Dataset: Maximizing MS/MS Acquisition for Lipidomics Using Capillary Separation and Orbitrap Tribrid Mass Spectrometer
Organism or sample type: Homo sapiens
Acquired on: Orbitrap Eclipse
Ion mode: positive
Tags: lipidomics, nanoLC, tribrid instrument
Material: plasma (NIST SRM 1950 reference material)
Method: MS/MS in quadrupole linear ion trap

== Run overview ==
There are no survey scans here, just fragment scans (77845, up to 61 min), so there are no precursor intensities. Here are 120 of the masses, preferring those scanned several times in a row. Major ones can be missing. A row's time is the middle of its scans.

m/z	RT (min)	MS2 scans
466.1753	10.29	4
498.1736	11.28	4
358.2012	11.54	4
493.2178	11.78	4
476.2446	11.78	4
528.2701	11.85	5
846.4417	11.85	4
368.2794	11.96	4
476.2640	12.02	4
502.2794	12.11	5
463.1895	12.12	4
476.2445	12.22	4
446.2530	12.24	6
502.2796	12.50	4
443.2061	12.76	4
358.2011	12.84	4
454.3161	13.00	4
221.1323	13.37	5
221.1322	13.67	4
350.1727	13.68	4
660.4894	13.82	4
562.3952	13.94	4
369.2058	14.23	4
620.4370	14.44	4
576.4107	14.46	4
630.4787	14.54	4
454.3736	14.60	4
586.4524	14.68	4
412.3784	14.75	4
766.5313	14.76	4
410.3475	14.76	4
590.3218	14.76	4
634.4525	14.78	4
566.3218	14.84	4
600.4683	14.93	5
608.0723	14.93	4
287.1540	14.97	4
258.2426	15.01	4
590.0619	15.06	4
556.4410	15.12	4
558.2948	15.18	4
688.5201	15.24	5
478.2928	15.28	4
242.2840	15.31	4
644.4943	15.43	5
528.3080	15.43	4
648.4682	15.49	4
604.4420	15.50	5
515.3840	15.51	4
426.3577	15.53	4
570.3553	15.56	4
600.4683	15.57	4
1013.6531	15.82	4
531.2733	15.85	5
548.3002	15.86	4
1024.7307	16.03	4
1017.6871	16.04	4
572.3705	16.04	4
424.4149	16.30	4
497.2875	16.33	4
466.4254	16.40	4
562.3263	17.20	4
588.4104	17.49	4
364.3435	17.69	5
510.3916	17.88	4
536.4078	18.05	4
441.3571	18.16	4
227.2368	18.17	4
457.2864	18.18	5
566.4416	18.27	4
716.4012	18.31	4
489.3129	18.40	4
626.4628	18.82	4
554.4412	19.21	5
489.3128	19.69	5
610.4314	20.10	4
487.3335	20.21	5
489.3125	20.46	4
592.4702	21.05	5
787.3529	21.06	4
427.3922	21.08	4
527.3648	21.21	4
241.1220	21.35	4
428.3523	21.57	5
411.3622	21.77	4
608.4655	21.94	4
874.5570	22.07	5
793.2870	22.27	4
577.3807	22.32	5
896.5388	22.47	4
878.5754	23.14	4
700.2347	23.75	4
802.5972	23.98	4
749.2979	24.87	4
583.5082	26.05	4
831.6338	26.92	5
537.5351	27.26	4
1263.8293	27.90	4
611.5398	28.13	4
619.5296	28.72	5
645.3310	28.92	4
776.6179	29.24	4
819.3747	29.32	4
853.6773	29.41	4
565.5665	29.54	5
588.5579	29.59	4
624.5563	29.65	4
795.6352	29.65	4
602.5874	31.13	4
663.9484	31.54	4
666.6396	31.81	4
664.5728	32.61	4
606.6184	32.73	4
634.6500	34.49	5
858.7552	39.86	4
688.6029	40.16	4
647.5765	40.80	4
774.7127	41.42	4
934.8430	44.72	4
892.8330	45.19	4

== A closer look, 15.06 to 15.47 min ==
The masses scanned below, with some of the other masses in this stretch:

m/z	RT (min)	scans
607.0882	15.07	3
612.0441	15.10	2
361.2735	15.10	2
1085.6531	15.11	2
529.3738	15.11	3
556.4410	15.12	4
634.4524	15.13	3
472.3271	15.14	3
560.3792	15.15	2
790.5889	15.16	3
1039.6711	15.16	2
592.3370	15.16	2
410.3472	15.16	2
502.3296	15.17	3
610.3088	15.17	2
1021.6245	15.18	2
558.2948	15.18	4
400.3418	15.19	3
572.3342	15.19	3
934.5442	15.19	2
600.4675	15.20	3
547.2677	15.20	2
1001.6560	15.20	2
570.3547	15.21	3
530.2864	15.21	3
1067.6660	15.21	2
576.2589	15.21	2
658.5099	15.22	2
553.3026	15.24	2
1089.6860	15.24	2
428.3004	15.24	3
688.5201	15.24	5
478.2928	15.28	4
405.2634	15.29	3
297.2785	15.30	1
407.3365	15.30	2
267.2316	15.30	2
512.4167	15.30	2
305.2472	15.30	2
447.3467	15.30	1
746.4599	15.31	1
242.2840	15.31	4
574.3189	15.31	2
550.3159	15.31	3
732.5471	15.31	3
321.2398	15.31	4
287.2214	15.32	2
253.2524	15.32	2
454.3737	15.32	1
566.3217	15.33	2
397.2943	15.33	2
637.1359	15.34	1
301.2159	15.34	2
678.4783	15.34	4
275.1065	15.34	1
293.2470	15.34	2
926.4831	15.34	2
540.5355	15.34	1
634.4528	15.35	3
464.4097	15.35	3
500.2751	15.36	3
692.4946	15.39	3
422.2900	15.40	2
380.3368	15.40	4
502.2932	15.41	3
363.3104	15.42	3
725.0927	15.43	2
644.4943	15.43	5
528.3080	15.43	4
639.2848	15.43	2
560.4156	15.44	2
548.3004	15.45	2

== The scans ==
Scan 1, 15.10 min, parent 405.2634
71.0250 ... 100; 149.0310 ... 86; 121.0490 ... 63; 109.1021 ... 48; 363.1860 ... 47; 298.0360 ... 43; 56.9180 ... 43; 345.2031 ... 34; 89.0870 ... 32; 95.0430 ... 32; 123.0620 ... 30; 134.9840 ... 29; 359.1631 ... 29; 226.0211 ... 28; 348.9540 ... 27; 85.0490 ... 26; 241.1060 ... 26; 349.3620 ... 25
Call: Tentative composition C24H37O5+. This scan alone may not settle the call.

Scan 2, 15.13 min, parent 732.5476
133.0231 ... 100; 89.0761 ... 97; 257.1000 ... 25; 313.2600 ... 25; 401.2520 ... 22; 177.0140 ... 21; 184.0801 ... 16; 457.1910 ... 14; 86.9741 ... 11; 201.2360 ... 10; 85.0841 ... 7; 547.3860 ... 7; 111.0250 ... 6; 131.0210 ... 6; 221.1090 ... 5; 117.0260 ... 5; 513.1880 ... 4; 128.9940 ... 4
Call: The ion is C36H78NO13+. This scan alone may not settle the call. Much of the strong signal is not assigned to this ion.

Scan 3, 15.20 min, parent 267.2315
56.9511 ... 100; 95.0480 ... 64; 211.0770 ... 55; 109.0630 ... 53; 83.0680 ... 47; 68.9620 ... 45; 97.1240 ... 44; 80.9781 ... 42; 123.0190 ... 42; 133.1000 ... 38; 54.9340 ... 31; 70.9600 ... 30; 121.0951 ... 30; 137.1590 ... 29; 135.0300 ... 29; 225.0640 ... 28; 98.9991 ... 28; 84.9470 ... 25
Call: No confident match or formula.

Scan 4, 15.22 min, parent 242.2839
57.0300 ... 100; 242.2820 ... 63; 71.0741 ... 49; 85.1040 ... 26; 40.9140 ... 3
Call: Tentative composition C16H36N+. Much of the strong signal is not assigned to this ion.

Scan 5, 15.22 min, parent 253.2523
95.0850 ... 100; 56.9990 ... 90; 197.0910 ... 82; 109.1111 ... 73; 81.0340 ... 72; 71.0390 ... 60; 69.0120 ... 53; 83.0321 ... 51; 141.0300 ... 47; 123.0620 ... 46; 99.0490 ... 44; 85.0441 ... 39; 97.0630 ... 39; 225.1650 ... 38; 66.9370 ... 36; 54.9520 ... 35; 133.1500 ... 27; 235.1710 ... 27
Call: Tentative composition C17H33O+. Much of the strong signal is not assigned to this ion.

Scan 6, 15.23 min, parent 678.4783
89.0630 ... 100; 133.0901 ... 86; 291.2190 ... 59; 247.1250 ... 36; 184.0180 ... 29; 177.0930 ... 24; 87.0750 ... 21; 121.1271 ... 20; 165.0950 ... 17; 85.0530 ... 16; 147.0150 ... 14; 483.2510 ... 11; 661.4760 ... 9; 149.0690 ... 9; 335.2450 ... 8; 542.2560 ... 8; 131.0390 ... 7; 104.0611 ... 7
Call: The ion is C35H68NO11+. This scan alone may not settle the call. Much of the strong signal is not assigned to this ion.

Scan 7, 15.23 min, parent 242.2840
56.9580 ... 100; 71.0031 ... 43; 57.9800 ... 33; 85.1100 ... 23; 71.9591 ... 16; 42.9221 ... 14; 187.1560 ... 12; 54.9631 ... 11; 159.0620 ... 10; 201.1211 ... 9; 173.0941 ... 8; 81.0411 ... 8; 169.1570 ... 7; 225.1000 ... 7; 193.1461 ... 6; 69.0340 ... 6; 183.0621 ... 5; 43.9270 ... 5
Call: Tentative composition C16H36N+. Much of the strong signal is not assigned to this ion.

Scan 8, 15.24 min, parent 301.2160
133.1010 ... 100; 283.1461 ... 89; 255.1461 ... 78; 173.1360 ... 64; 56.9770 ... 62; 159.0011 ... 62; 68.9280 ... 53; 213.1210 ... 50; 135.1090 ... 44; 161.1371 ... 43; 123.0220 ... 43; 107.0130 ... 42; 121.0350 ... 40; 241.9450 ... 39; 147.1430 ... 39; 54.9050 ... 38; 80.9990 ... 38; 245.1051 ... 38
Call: Tentative composition C20H29O2+. Much of the strong signal is not assigned to this ion.

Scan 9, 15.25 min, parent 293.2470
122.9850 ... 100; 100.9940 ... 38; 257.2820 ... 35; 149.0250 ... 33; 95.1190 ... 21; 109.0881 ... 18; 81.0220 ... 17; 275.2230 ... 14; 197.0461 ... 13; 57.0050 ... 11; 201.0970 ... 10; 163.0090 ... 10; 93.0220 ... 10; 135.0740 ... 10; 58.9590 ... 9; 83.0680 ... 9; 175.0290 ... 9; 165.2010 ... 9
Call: The ion is C19H33O2+. This scan alone may not settle the call. Much of the strong signal is not assigned to this ion.

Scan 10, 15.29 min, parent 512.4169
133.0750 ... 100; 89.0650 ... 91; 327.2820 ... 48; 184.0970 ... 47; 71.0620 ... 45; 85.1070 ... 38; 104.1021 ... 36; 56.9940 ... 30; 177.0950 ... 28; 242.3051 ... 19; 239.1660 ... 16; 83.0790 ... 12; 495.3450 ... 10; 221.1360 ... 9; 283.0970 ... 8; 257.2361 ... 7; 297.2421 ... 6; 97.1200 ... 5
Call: Tentative composition C26H58NO8+. This scan alone may not settle the call. Much of the strong signal is not assigned to this ion.

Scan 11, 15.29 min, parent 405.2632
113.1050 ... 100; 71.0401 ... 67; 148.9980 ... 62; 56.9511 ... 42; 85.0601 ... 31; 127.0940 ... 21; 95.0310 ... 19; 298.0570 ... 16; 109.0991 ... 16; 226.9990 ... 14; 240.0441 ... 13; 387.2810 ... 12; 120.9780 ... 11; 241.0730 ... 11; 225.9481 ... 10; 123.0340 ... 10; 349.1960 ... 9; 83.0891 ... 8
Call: Tentative composition C24H37O5+. This scan alone may not settle the call. Much of the strong signal is not assigned to this ion.

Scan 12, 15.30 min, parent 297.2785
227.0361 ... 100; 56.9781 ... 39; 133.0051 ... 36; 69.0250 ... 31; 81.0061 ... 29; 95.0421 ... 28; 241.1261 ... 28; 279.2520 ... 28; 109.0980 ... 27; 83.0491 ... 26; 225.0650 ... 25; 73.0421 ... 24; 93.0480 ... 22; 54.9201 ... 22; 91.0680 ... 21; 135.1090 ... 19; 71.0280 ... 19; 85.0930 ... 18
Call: No annotation.

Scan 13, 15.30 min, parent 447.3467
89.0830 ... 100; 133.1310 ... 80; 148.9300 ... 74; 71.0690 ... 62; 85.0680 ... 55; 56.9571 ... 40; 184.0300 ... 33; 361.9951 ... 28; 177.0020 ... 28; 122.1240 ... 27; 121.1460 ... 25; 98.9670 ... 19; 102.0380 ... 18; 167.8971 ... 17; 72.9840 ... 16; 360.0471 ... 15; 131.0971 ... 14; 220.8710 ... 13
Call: Tentative composition C28H47O4+. Much of the strong signal is not assigned to this ion.

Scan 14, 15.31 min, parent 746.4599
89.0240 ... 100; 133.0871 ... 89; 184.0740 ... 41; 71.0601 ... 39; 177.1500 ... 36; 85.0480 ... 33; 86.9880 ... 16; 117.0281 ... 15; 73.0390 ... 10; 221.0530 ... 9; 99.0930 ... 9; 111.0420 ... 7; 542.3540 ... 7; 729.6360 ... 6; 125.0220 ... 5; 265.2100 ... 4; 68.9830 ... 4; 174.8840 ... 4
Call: No confident match or formula.

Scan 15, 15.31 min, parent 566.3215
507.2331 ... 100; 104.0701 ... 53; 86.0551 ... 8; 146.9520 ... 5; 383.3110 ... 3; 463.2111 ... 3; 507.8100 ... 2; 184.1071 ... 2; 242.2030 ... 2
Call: Tentative composition C28H50NNaO7P+. This scan alone may not settle the call.

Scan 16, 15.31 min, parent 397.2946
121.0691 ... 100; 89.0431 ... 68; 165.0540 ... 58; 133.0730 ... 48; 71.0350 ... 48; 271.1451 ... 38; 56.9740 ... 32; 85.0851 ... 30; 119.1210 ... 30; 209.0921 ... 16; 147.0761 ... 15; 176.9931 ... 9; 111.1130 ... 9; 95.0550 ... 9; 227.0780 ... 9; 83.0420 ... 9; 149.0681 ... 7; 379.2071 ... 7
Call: The ion is C23H41O5+. This scan alone may not settle the call.

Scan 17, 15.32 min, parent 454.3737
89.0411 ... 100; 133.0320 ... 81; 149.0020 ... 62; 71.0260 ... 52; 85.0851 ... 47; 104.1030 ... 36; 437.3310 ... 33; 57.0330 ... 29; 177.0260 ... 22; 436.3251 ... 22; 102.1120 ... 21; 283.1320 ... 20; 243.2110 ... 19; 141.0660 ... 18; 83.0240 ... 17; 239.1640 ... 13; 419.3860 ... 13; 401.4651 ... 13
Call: No confident match or formula.

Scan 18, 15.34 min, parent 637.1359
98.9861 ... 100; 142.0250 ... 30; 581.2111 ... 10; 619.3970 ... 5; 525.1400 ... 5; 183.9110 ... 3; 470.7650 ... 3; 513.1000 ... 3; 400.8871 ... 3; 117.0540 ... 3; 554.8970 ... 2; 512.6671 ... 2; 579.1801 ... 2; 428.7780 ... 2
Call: Formula candidates: C20H31N4NaO16P+ 0.39.

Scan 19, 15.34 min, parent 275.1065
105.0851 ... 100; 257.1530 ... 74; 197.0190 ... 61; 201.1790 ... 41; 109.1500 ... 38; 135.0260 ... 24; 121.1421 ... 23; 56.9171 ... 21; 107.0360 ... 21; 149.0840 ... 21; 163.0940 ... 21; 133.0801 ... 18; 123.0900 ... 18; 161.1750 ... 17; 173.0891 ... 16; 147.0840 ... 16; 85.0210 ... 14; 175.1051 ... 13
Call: Not annotated.

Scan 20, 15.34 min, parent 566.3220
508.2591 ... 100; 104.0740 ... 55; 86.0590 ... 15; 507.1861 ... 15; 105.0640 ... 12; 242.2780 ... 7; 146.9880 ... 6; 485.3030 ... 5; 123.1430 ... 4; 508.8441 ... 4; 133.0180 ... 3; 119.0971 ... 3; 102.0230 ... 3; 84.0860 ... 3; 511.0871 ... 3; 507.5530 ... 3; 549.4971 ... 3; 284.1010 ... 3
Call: Tentative composition C28H50NNaO7P+. This scan alone may not settle the call.

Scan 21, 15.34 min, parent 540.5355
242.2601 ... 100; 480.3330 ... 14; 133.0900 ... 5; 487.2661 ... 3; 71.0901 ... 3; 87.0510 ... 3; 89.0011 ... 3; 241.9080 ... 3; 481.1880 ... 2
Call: Tentative composition C34H70NO3+.

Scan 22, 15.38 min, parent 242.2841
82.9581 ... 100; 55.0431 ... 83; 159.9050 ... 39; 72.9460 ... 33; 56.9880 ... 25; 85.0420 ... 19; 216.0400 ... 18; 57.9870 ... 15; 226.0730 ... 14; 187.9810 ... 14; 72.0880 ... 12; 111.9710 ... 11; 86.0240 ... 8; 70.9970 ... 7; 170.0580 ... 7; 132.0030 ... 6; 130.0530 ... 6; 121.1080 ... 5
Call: Tentative composition C16H36N+. Much of the strong signal is not assigned to this ion.

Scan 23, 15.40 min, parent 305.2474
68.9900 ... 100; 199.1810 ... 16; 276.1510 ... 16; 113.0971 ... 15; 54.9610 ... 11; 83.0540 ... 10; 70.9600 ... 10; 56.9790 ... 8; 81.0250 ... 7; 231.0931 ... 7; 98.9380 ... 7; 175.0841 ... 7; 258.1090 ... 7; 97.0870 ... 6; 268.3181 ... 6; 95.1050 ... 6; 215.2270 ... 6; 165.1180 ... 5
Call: Tentative composition C20H33O2+. Much of the strong signal is not assigned to this ion.

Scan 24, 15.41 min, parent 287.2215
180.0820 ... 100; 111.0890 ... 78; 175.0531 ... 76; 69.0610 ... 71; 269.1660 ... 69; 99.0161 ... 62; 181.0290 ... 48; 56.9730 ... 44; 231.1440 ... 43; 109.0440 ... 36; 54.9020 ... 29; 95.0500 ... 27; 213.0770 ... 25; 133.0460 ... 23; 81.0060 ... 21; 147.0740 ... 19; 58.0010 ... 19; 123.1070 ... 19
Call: No confident match or formula.

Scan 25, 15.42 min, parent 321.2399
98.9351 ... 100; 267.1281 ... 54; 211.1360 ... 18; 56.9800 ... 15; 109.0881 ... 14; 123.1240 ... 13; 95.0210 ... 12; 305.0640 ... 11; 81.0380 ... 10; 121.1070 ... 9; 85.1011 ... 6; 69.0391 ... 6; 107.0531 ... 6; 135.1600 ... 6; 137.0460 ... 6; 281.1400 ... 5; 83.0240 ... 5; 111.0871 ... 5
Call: Tentative composition C18H34NaO3+. This ion alone may not settle the call. Much of the strong signal is not assigned to this ion.

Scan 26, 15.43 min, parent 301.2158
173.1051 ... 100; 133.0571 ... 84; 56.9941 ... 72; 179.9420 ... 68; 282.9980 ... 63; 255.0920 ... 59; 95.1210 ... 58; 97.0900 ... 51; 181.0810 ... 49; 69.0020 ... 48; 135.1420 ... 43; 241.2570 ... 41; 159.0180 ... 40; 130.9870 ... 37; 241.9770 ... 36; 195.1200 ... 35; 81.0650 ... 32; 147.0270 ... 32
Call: Tentative composition C20H29O2+. This scan alone may not settle the call. Much of the strong signal is not assigned to this ion.

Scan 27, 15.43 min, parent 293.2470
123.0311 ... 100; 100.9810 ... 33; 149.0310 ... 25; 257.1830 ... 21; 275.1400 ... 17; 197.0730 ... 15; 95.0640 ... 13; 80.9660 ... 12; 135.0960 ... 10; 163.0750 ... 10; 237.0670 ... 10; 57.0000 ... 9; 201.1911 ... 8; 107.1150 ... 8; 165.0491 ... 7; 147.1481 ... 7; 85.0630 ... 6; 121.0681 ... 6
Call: Tentative composition C19H33O2+. This scan alone may not settle the call. Much of the strong signal is not assigned to this ion.

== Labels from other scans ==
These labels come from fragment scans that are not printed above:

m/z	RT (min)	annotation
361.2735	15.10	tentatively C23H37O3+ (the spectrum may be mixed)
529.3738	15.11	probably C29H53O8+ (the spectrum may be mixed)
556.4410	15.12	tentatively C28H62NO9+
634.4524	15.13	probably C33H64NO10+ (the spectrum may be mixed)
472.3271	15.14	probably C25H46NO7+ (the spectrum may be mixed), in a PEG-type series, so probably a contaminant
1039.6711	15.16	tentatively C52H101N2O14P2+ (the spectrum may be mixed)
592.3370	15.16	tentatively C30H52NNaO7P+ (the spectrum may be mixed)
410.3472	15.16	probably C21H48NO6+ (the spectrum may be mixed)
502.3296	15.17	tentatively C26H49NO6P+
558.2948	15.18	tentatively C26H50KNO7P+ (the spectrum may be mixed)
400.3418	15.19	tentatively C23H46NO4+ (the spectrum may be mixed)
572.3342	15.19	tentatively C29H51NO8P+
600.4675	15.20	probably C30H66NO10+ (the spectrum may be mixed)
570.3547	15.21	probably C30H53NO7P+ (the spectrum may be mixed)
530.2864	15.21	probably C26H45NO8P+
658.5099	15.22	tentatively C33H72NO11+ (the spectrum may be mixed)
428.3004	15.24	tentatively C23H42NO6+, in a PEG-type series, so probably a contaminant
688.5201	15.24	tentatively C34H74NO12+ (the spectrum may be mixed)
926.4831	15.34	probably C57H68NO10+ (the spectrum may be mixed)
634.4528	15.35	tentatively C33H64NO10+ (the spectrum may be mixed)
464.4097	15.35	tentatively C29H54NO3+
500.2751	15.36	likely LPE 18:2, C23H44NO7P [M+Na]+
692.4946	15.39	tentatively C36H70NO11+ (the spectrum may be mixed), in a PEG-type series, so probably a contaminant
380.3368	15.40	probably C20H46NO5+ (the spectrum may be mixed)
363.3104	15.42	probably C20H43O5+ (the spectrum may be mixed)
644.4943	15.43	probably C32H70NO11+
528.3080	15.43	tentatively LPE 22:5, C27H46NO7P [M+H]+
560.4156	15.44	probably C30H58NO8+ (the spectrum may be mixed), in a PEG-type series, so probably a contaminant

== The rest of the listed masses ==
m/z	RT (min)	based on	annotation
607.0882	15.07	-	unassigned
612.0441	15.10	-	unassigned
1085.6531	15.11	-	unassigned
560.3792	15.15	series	likely a PEG-type polymer or detergent, one of a series 44.026 Da apart in neutral mass
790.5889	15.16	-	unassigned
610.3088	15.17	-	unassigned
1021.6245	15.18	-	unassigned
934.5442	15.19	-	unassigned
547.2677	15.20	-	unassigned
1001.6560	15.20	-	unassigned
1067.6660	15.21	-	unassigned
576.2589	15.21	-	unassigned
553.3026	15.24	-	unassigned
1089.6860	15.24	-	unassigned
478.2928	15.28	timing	probably [M+H]+ of the molecule that gives 500.2751 (likely LPE 18:2)
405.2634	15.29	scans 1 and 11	tentatively C24H37O5+
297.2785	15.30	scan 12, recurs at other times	unassigned (perhaps background, or a peak's tail)
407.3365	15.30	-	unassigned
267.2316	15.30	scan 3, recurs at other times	unassigned (perhaps background, or a peak's tail)
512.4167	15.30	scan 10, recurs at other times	tentatively C26H58NO8+ (the spectrum may be mixed) (perhaps background, or a peak's tail)
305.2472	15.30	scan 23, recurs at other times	tentatively C20H33O2+ (the spectrum may be mixed) (perhaps background, or a peak's tail)
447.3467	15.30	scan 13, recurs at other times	tentatively C28H47O4+ (the spectrum may be mixed) (perhaps background, or a peak's tail)
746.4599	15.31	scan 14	unassigned
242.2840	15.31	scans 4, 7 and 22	tentatively C16H36N+ (the spectrum may be mixed)
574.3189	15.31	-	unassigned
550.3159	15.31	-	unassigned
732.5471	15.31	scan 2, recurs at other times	probably C36H78NO13+ (the spectrum may be mixed) (perhaps background, or a peak's tail)
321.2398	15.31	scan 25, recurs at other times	tentatively C18H34NaO3+ (the spectrum may be mixed) (perhaps background, or a peak's tail)
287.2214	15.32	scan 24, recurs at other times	unassigned (perhaps background, or a peak's tail)
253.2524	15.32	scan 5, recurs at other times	tentatively C17H33O+ (the spectrum may be mixed) (perhaps background, or a peak's tail)
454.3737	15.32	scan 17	unassigned
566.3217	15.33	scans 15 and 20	tentatively C28H50NNaO7P+
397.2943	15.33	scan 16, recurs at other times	probably C23H41O5+ (perhaps background, or a peak's tail)
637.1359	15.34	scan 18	unassigned
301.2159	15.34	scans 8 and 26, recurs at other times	tentatively C20H29O2+ (the spectrum may be mixed) (perhaps background, or a peak's tail)
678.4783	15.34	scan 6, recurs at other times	probably C35H68NO11+ (the spectrum may be mixed) (perhaps background, or a peak's tail)
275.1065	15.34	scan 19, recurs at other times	unassigned (perhaps background, or a peak's tail)
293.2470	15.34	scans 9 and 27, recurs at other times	probably C19H33O2+ (the spectrum may be mixed) (perhaps background, or a peak's tail)
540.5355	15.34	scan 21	tentatively C34H70NO3+
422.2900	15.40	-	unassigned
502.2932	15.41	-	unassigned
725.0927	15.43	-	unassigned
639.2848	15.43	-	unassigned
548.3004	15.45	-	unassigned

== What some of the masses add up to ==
- At 15.36 min, 2 masses probably come from one molecule, likely LPE 18:2 (C23H44NO7P): 500.2751 [M+Na]+ and 478.2928 [M+H]+.